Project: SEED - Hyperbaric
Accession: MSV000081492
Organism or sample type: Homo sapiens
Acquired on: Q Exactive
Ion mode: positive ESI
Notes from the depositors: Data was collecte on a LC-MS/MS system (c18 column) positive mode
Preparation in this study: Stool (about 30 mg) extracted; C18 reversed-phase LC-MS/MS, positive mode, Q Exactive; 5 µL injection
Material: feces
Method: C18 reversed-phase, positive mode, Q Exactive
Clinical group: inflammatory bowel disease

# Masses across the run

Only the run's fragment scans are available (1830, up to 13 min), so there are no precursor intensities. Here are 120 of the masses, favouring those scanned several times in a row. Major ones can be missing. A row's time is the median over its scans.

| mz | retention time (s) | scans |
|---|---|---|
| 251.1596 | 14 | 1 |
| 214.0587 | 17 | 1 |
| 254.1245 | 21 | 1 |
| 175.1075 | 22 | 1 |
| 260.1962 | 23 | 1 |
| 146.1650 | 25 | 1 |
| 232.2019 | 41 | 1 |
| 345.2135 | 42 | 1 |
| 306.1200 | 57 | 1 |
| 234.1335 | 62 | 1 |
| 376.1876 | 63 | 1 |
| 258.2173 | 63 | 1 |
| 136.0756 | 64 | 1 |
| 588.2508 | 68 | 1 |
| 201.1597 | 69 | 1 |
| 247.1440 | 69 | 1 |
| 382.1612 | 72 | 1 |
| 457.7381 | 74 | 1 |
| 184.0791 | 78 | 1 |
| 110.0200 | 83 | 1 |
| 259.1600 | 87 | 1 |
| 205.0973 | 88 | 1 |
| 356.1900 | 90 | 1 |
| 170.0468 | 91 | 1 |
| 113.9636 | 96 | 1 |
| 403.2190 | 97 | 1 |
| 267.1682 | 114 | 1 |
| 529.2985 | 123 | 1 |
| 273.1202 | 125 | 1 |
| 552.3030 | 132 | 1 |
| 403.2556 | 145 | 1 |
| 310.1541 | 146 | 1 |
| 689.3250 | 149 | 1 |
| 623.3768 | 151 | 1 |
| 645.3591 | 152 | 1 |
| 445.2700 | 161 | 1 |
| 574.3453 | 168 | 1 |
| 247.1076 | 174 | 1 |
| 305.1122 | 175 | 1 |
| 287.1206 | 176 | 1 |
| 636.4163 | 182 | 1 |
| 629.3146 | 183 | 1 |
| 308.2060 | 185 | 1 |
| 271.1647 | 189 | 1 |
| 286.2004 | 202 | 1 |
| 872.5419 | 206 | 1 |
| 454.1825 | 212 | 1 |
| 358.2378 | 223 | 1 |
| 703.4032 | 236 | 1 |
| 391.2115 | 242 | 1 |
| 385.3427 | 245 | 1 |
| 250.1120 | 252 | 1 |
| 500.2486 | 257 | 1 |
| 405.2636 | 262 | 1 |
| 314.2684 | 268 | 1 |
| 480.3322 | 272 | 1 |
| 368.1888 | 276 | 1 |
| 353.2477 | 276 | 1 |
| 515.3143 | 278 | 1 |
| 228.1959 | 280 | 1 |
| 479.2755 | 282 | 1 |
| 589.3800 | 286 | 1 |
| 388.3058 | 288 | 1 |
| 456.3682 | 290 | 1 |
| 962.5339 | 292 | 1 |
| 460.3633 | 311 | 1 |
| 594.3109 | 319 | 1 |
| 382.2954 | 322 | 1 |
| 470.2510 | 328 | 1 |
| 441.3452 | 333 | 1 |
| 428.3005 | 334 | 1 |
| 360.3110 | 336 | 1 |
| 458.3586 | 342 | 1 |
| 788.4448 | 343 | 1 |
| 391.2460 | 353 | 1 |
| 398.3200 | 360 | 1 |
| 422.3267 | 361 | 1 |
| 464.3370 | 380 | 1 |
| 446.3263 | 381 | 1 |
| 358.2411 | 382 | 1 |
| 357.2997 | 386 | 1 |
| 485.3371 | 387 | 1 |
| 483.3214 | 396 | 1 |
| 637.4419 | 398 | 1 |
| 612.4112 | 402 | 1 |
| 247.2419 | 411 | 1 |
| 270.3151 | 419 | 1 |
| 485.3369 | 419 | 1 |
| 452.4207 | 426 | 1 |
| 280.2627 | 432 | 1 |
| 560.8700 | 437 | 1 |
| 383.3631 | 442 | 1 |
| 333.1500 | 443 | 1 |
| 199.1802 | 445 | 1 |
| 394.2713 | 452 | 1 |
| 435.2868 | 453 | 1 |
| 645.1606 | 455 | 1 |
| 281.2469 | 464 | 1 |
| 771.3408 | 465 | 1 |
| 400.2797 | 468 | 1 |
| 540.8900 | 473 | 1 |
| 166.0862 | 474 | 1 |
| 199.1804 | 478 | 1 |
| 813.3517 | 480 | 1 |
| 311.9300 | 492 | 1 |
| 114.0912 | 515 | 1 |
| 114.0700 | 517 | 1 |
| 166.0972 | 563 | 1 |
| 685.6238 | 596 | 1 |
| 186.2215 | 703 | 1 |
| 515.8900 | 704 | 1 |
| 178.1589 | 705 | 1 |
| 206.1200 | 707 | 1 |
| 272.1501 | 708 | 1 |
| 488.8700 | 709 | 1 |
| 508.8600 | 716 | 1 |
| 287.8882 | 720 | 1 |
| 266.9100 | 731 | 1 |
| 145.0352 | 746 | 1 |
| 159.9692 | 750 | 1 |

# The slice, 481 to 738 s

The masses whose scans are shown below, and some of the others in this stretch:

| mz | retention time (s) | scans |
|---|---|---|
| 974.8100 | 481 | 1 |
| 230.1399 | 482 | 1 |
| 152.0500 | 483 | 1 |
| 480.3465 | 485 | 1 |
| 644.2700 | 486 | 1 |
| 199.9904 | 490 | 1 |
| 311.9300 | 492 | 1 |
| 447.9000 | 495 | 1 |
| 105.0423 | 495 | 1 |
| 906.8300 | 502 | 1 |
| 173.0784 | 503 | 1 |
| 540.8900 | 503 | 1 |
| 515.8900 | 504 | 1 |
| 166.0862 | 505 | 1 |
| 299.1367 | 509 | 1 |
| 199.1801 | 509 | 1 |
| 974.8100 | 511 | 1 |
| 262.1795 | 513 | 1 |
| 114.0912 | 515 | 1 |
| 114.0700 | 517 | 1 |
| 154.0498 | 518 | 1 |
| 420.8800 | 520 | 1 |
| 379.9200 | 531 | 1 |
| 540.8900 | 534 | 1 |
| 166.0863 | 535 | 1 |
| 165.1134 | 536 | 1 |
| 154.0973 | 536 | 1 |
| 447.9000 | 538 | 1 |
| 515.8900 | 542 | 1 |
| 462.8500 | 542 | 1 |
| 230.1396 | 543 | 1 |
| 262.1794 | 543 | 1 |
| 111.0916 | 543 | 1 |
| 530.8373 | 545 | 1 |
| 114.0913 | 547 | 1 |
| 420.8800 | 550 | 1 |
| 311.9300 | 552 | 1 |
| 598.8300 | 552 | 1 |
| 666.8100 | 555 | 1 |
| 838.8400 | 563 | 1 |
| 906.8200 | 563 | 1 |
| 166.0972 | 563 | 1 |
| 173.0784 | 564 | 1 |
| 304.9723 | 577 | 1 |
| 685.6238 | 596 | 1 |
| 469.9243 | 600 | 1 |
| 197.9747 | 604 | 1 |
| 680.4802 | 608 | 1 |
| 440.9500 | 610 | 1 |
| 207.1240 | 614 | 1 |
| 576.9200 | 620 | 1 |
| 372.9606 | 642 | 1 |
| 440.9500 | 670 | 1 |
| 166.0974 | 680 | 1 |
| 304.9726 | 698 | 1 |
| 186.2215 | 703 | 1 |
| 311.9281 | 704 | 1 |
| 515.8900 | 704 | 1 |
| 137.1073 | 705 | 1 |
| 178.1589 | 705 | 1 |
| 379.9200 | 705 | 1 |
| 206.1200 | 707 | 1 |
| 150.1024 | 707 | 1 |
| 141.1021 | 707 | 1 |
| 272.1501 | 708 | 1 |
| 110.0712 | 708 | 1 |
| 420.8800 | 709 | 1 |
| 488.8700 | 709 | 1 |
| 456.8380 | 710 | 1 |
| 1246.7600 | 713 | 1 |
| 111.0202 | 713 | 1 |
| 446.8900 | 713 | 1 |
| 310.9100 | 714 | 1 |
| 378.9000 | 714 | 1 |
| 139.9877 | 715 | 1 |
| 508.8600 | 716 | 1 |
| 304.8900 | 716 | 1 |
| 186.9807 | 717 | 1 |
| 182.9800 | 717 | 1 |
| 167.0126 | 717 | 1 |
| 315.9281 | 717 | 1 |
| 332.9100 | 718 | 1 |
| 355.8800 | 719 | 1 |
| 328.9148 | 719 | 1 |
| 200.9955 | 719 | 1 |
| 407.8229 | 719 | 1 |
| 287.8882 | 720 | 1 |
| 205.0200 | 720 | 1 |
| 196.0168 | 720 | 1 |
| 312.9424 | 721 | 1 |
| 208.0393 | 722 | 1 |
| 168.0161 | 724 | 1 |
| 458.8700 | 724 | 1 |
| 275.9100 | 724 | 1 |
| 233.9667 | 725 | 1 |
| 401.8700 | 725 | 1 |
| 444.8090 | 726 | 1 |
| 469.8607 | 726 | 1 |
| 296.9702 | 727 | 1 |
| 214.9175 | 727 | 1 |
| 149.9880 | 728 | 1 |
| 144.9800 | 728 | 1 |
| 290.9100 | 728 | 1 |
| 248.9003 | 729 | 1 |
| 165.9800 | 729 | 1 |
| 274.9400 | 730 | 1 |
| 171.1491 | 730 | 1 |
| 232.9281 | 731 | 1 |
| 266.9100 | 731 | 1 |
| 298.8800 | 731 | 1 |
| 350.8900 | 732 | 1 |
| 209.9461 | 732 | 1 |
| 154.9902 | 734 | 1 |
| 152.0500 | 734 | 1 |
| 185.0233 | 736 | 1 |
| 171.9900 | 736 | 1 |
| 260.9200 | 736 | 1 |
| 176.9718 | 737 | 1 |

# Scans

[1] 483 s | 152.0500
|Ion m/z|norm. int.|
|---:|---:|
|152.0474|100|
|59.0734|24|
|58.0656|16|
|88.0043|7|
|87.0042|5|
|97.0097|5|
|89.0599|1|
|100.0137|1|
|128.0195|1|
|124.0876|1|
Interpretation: Low-mass fragments fit 89.0599 C4H9O2+, 58.0656 C3H8N+.

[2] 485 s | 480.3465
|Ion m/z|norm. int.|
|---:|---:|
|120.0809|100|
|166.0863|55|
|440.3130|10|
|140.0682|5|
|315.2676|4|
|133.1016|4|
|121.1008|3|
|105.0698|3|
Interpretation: Likely formula C31H45NO3 ([M+H]+, ion C31H46NO3+). Estimated probability 0.97. Likely class: Carboxylic acids and derivatives.
Peaks: 166.0863 C9H12NO2+ | 120.0809 C8H10N+

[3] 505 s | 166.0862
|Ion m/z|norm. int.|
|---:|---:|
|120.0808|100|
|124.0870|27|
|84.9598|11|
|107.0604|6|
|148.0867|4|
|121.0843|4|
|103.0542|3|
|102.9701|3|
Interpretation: Phenylalanine, NC(Cc1ccccc1)C(=O)O; C9H11NO2, [M+H]+. No standard was run. Estimated probability 0.90.
Peaks: 120.0808 C8H10N+ phenylalanine immonium
Chance of each structure for C9H11NO2 [M+H]+: 90% Phenylalanine, NC(Cc1ccccc1)C(=O)O | 10% something else

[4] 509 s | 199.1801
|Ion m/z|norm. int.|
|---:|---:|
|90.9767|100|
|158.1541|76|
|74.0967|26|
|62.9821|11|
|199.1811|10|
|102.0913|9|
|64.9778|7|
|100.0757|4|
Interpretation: Ion formula probably C11H23N2O+.

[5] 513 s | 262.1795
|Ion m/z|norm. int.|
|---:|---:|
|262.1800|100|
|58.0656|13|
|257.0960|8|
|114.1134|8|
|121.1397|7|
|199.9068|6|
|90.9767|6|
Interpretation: Ion formula probably C16H24NO2+.

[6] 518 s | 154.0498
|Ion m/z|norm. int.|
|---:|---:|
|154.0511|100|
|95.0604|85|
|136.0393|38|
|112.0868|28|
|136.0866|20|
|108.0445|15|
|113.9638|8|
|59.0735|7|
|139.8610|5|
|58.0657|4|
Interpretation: Likely formula C7H7NO3 ([M+H]+, ion C7H8NO3+).

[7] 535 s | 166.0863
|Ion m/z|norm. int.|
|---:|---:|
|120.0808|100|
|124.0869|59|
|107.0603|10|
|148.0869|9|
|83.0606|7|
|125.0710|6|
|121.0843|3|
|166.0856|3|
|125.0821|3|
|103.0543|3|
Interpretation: Phenylalanine, NC(Cc1ccccc1)C(=O)O; C9H11NO2, [M+H]+. No standard was run. Estimated probability 0.91.
Peaks: 166.0856 C9H12NO2+ (precursor) | 120.0808 C8H10N+ phenylalanine immonium
Chance of each structure for C9H11NO2 [M+H]+: 91% Phenylalanine, NC(Cc1ccccc1)C(=O)O | 9% something else

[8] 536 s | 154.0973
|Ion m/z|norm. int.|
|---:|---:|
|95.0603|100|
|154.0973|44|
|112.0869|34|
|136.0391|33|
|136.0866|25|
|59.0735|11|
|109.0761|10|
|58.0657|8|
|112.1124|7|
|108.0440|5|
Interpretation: [M+H]+ of C7H11N3O; a weak lead is N-Acetylhistamine, CC(=O)NCCc1c[nH]cn1 or something close to it. Estimated probability 0.54.
Peaks: 154.0973 C7H12N3O+ (precursor) | 136.0866 C7H10N3+ | 112.0869 C5H10N3+ | 109.0761 C6H9N2+ | 108.0440 C6H6NO+ | 95.0603 C5H7N2+ | 58.0657 C3H8N+
Chance of each structure for C7H11N3O [M+H]+: 42% N-Acetylhistamine, CC(=O)NCCc1c[nH]cn1 | 58% something else

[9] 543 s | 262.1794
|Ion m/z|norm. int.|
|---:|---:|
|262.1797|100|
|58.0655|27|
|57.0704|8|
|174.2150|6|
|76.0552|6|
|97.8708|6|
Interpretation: Ion formula probably C16H24NO2+. Estimated probability 0.84.
Peaks: 262.1797 C16H24NO2+ (precursor) | 58.0655 C3H8N+ | 57.0704 C4H9+

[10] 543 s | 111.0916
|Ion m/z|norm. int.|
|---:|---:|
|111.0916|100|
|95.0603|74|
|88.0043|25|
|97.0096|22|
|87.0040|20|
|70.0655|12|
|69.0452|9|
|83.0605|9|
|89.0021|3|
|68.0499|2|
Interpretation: The ion is C6H11N2+. Estimated probability 0.99.
Peaks: 111.0916 C6H11N2+ (precursor) | 95.0603 C5H7N2+ | 83.0605 C4H7N2+ | 70.0655 C4H8N+ | 69.0452 C3H5N2+

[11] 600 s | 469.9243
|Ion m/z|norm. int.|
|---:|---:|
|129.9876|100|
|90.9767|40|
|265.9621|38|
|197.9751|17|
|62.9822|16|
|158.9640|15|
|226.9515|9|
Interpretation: Likely inorganic or metal-containing ion. Estimated probability 0.80.

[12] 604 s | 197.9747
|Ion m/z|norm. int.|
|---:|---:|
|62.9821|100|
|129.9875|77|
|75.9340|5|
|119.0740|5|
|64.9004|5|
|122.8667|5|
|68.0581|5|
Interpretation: Likely inorganic or metal-containing ion. Estimated probability 0.65.

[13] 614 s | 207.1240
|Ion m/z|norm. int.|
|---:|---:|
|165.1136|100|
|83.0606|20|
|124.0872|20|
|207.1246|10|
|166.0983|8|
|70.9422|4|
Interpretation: The ion is C10H15N4O+. Estimated probability 0.99.
Peaks: 207.1246 C10H15N4O+ (precursor) | 166.0983 C8H12N3O+ | 165.1136 C8H13N4+ | 124.0872 C6H10N3+ | 83.0606 C4H7N2+

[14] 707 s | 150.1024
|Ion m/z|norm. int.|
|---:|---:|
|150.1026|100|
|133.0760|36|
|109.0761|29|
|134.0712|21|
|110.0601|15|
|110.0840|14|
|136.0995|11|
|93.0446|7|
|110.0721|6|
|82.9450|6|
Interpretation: The ion is C8H12N3+. Estimated probability 1.00.
Peaks: 150.1026 C8H12N3+ (precursor) | 134.0712 C7H8N3+ | 133.0760 C8H9N2+ | 110.0721 C5H8N3+ | 109.0761 C6H9N2+ | 93.0446 C5H5N2+

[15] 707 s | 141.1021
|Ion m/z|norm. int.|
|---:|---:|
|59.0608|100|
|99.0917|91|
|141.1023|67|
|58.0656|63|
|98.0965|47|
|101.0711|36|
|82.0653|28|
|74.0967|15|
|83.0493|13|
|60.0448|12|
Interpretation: The ion is C7H13N2O+. Estimated probability 0.99.
Peaks: 141.1023 C7H13N2O+ (precursor) | 101.0711 C4H9N2O+ | 99.0917 C5H11N2+ | 98.0965 C6H12N+ | 83.0493 C5H7O+ | 82.0653 C5H8N+ | 74.0967 C4H12N+ | 60.0448 C2H6NO+ | 59.0608 C2H7N2+ | 58.0656 C3H8N+

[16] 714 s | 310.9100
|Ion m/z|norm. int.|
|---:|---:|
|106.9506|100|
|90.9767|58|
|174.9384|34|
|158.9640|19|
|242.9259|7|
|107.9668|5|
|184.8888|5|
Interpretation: Likely inorganic or metal-containing ion. Estimated probability 0.80.

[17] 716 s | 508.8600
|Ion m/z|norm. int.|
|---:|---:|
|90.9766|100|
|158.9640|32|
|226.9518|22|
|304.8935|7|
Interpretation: Likely inorganic or metal-containing ion. Estimated probability 0.80.

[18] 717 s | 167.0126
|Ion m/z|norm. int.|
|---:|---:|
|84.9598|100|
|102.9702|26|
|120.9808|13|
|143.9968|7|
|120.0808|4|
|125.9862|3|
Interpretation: Likely inorganic or metal-containing ion. Estimated probability 0.80.

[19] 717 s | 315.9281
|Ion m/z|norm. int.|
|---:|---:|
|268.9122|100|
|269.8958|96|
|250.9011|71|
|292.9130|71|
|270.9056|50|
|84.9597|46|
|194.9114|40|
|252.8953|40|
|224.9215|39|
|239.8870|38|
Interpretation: Likely inorganic or metal-containing ion. Estimated probability 0.80.

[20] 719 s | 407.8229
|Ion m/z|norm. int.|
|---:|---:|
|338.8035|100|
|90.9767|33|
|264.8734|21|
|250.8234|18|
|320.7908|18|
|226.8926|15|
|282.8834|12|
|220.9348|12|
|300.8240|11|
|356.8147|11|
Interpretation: Likely inorganic or metal-containing ion. Estimated probability 0.80.

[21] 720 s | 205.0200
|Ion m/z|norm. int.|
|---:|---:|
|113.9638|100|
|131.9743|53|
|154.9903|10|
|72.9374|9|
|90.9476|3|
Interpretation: Likely inorganic or metal-containing ion. Estimated probability 0.80.

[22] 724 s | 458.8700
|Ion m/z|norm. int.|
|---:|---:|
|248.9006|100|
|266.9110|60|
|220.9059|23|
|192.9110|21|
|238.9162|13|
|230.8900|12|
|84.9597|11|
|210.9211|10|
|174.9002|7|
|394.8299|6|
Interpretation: Likely inorganic or metal-containing ion. Estimated probability 0.80.

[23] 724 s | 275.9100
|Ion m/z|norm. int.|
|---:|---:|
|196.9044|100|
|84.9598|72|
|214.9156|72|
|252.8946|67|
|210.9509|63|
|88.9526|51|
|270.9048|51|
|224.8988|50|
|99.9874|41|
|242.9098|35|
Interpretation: Likely inorganic or metal-containing ion. Estimated probability 0.80.

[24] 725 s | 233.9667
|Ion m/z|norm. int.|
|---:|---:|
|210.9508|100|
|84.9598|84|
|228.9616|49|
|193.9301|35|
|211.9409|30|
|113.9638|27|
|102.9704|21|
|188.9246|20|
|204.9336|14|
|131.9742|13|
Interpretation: Likely inorganic or metal-containing ion. Estimated probability 0.80.

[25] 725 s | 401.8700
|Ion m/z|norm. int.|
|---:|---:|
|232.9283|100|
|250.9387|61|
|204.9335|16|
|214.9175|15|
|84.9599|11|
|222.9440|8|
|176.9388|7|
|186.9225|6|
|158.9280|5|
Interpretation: Likely inorganic or metal-containing ion. Estimated probability 0.80.

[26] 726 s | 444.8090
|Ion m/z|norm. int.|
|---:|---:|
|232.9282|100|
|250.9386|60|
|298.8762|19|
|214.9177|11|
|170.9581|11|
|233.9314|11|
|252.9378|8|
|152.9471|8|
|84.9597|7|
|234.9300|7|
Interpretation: Likely inorganic or metal-containing ion. Estimated probability 0.80.

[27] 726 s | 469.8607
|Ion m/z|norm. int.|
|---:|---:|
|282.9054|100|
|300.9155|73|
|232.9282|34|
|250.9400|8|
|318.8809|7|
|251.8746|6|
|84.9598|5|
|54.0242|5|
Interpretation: Likely inorganic or metal-containing ion. Estimated probability 0.80.

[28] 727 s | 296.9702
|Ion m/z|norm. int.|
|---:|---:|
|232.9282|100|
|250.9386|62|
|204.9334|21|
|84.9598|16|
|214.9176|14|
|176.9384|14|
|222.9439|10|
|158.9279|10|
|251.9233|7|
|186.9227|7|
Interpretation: Likely inorganic or metal-containing ion. Estimated probability 0.80.

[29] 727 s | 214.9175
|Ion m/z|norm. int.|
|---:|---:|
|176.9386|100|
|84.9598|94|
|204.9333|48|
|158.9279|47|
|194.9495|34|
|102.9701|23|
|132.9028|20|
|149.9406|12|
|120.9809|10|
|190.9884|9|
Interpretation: Likely inorganic or metal-containing ion. Estimated probability 0.80.

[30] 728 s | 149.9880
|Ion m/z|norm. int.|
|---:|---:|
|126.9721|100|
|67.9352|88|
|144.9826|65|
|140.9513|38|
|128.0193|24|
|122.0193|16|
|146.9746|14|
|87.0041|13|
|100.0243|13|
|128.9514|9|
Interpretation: Likely inorganic or metal-containing ion. Estimated probability 0.80.

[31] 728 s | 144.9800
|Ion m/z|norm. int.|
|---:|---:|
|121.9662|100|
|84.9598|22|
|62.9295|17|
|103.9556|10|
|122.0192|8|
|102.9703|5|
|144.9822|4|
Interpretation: Likely inorganic or metal-containing ion. Estimated probability 0.80.

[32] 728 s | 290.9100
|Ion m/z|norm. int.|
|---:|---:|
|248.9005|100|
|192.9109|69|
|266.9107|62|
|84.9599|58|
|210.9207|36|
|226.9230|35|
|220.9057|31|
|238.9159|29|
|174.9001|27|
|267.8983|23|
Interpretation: Likely inorganic or metal-containing ion. Estimated probability 0.80.

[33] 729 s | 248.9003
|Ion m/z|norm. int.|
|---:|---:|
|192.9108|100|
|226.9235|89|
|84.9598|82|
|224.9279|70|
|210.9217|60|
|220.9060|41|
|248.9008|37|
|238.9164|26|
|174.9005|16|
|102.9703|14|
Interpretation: Likely inorganic or metal-containing ion. Estimated probability 0.80.

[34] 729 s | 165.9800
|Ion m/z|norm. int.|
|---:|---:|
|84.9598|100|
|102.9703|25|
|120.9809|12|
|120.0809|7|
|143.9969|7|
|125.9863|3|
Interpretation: Likely inorganic or metal-containing ion. Estimated probability 0.80.

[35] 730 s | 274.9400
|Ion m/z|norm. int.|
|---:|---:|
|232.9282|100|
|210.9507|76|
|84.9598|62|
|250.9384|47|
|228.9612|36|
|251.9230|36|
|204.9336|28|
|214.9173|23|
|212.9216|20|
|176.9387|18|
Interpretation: Likely inorganic or metal-containing ion. Estimated probability 0.80.

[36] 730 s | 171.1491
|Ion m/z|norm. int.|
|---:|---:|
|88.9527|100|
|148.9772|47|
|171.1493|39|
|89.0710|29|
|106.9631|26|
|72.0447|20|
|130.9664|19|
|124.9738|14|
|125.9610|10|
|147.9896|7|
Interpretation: The ion is C9H19N2O+. This scan alone may not settle the call. Some main peaks are unassigned, so the spectrum may be mixed.

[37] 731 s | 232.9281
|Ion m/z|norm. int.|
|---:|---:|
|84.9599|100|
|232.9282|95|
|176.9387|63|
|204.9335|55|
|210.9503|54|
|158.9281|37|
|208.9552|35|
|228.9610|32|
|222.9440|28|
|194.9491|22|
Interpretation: Likely inorganic or metal-containing ion. Estimated probability 0.80.

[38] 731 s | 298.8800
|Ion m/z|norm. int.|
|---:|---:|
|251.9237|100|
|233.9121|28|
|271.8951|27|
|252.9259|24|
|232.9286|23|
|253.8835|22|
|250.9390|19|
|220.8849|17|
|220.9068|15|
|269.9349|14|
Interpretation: Likely inorganic or metal-containing ion. Estimated probability 0.80.

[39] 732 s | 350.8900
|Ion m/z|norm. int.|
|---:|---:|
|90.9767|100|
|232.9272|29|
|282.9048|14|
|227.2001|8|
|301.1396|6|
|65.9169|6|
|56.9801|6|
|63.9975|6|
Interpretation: Likely inorganic or metal-containing ion. Estimated probability 0.80.

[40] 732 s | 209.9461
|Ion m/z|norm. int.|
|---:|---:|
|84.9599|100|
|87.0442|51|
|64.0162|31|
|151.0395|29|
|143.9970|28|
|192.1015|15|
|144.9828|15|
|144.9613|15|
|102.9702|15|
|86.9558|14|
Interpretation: Likely inorganic or metal-containing ion. This scan alone may not settle the call. Estimated probability 0.78.

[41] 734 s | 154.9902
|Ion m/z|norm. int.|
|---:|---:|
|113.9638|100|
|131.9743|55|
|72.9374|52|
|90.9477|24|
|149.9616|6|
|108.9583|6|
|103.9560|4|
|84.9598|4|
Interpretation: Likely inorganic or metal-containing ion. Estimated probability 0.80.

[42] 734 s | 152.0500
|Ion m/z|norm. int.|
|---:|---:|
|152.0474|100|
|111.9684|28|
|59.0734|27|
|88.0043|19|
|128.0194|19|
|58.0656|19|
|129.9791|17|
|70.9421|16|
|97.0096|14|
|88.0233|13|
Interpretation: Low-mass fragments fit 58.0656 C3H8N+.

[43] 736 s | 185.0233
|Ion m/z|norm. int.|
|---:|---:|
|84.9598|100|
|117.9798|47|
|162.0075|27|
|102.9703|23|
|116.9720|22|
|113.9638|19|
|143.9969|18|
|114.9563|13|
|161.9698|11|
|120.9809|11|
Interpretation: Likely inorganic or metal-containing ion. Estimated probability 0.80.

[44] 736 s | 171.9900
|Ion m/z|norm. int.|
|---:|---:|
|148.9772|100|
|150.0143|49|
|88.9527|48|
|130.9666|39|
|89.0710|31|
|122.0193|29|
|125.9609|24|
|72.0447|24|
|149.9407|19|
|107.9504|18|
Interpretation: Likely iron adduct ion: FeC2H9N2O2Na+. Estimated probability 0.94.

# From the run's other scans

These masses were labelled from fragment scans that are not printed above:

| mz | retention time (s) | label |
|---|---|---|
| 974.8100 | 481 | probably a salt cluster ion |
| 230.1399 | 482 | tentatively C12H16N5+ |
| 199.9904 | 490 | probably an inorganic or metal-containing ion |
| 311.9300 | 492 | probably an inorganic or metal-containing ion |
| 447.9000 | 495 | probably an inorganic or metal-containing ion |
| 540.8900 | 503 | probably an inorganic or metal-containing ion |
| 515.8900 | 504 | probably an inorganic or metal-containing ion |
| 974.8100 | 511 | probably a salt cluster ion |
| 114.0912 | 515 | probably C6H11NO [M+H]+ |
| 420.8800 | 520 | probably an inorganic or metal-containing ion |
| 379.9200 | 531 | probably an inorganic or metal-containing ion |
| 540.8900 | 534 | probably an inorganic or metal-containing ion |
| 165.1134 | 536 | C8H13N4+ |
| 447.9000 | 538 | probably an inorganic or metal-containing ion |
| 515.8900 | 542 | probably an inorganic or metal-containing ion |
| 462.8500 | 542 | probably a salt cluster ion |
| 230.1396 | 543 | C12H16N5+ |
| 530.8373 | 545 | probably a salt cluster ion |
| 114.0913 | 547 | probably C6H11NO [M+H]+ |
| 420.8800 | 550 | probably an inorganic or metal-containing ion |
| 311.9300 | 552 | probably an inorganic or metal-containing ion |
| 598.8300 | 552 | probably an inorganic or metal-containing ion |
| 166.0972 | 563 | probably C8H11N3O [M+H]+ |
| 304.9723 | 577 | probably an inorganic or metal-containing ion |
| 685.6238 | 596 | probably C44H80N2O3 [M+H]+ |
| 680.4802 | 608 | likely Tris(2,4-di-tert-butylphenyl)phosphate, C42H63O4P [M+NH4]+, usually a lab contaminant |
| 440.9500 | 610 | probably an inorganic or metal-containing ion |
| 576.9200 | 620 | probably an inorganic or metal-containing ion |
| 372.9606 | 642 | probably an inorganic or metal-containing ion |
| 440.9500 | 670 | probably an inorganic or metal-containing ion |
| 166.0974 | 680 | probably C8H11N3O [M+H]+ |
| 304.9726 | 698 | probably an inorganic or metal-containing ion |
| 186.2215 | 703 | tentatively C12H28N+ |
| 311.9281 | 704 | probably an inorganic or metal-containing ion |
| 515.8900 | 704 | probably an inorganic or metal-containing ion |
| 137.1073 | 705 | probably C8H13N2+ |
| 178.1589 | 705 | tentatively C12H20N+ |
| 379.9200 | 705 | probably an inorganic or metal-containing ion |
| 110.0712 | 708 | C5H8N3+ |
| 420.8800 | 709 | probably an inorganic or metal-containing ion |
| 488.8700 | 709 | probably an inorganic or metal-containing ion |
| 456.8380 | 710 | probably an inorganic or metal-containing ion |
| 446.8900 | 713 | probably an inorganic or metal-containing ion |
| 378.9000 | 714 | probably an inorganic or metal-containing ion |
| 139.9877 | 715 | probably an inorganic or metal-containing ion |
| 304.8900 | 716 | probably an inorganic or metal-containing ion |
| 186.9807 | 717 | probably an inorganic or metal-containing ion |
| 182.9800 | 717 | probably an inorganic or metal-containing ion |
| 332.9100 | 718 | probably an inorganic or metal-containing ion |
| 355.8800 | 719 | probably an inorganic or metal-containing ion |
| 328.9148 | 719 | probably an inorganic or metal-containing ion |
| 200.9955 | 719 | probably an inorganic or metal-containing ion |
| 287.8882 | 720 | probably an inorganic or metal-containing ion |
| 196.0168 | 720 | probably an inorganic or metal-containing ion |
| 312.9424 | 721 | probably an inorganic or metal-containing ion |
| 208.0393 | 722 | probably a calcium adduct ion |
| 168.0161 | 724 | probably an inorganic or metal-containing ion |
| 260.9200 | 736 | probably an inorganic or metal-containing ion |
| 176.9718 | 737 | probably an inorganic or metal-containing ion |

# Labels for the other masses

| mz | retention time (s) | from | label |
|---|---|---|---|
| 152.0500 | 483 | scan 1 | not assigned |
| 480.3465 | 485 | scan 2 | probably C31H45NO3 [M+H]+ |
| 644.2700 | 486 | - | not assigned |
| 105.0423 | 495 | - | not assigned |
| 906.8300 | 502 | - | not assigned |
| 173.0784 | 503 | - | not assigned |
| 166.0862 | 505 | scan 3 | Phenylalanine, C9H11NO2 [M+H]+ |
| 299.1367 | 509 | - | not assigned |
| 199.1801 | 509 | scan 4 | tentatively C11H23N2O+ |
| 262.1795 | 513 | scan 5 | tentatively C16H24NO2+ |
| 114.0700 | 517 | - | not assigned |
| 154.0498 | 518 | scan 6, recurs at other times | probably C7H7NO3 [M+H]+ (perhaps background, or a peak's tail) |
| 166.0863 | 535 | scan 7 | Phenylalanine, C9H11NO2 [M+H]+ |
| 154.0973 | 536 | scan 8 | tentatively N-Acetylhistamine or an isomer, C7H11N3O [M+H]+ |
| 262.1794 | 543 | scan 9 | tentatively C16H24NO2+ |
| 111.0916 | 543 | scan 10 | C6H11N2+ |
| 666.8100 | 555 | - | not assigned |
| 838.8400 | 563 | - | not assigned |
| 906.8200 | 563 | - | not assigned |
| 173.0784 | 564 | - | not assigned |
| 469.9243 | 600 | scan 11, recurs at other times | probably an inorganic or metal-containing ion (perhaps background, or a peak's tail) |
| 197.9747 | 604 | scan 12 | probably an inorganic or metal-containing ion |
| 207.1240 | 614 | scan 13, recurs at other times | C10H15N4O+ (perhaps background, or a peak's tail) |
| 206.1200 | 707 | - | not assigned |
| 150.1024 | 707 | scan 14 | C8H12N3+ |
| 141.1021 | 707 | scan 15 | C7H13N2O+ |
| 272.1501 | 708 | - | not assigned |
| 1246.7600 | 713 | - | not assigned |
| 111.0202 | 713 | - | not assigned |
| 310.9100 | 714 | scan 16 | probably an inorganic or metal-containing ion |
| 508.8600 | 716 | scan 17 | probably an inorganic or metal-containing ion |
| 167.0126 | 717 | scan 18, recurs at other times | probably an inorganic or metal-containing ion (perhaps background, or a peak's tail) |
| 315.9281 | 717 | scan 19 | probably an inorganic or metal-containing ion |
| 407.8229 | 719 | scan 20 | probably an inorganic or metal-containing ion |
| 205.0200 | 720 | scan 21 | probably an inorganic or metal-containing ion |
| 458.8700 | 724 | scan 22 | probably an inorganic or metal-containing ion |
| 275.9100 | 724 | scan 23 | probably an inorganic or metal-containing ion |
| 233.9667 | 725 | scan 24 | probably an inorganic or metal-containing ion |
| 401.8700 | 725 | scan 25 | probably an inorganic or metal-containing ion |
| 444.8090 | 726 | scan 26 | probably an inorganic or metal-containing ion |
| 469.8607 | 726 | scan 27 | probably an inorganic or metal-containing ion |
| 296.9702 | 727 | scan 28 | probably an inorganic or metal-containing ion |
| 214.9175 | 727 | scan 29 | probably an inorganic or metal-containing ion |
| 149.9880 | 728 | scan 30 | probably an inorganic or metal-containing ion |
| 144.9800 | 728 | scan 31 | probably an inorganic or metal-containing ion |
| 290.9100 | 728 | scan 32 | probably an inorganic or metal-containing ion |
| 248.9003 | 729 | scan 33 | probably an inorganic or metal-containing ion |
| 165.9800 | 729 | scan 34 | probably an inorganic or metal-containing ion |
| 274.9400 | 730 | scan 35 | probably an inorganic or metal-containing ion |
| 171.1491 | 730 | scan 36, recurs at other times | probably C9H19N2O+ (the spectrum may be mixed) (perhaps background, or a peak's tail) |
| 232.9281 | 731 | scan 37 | probably an inorganic or metal-containing ion |
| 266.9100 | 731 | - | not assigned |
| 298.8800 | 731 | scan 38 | probably an inorganic or metal-containing ion |
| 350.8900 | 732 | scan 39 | probably an inorganic or metal-containing ion |
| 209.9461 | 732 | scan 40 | probably an inorganic or metal-containing ion |
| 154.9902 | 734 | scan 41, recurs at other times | probably an inorganic or metal-containing ion (perhaps background, or a peak's tail) |
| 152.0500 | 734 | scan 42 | not assigned |
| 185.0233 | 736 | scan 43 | probably an inorganic or metal-containing ion |
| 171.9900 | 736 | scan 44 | probably an iron adduct ion |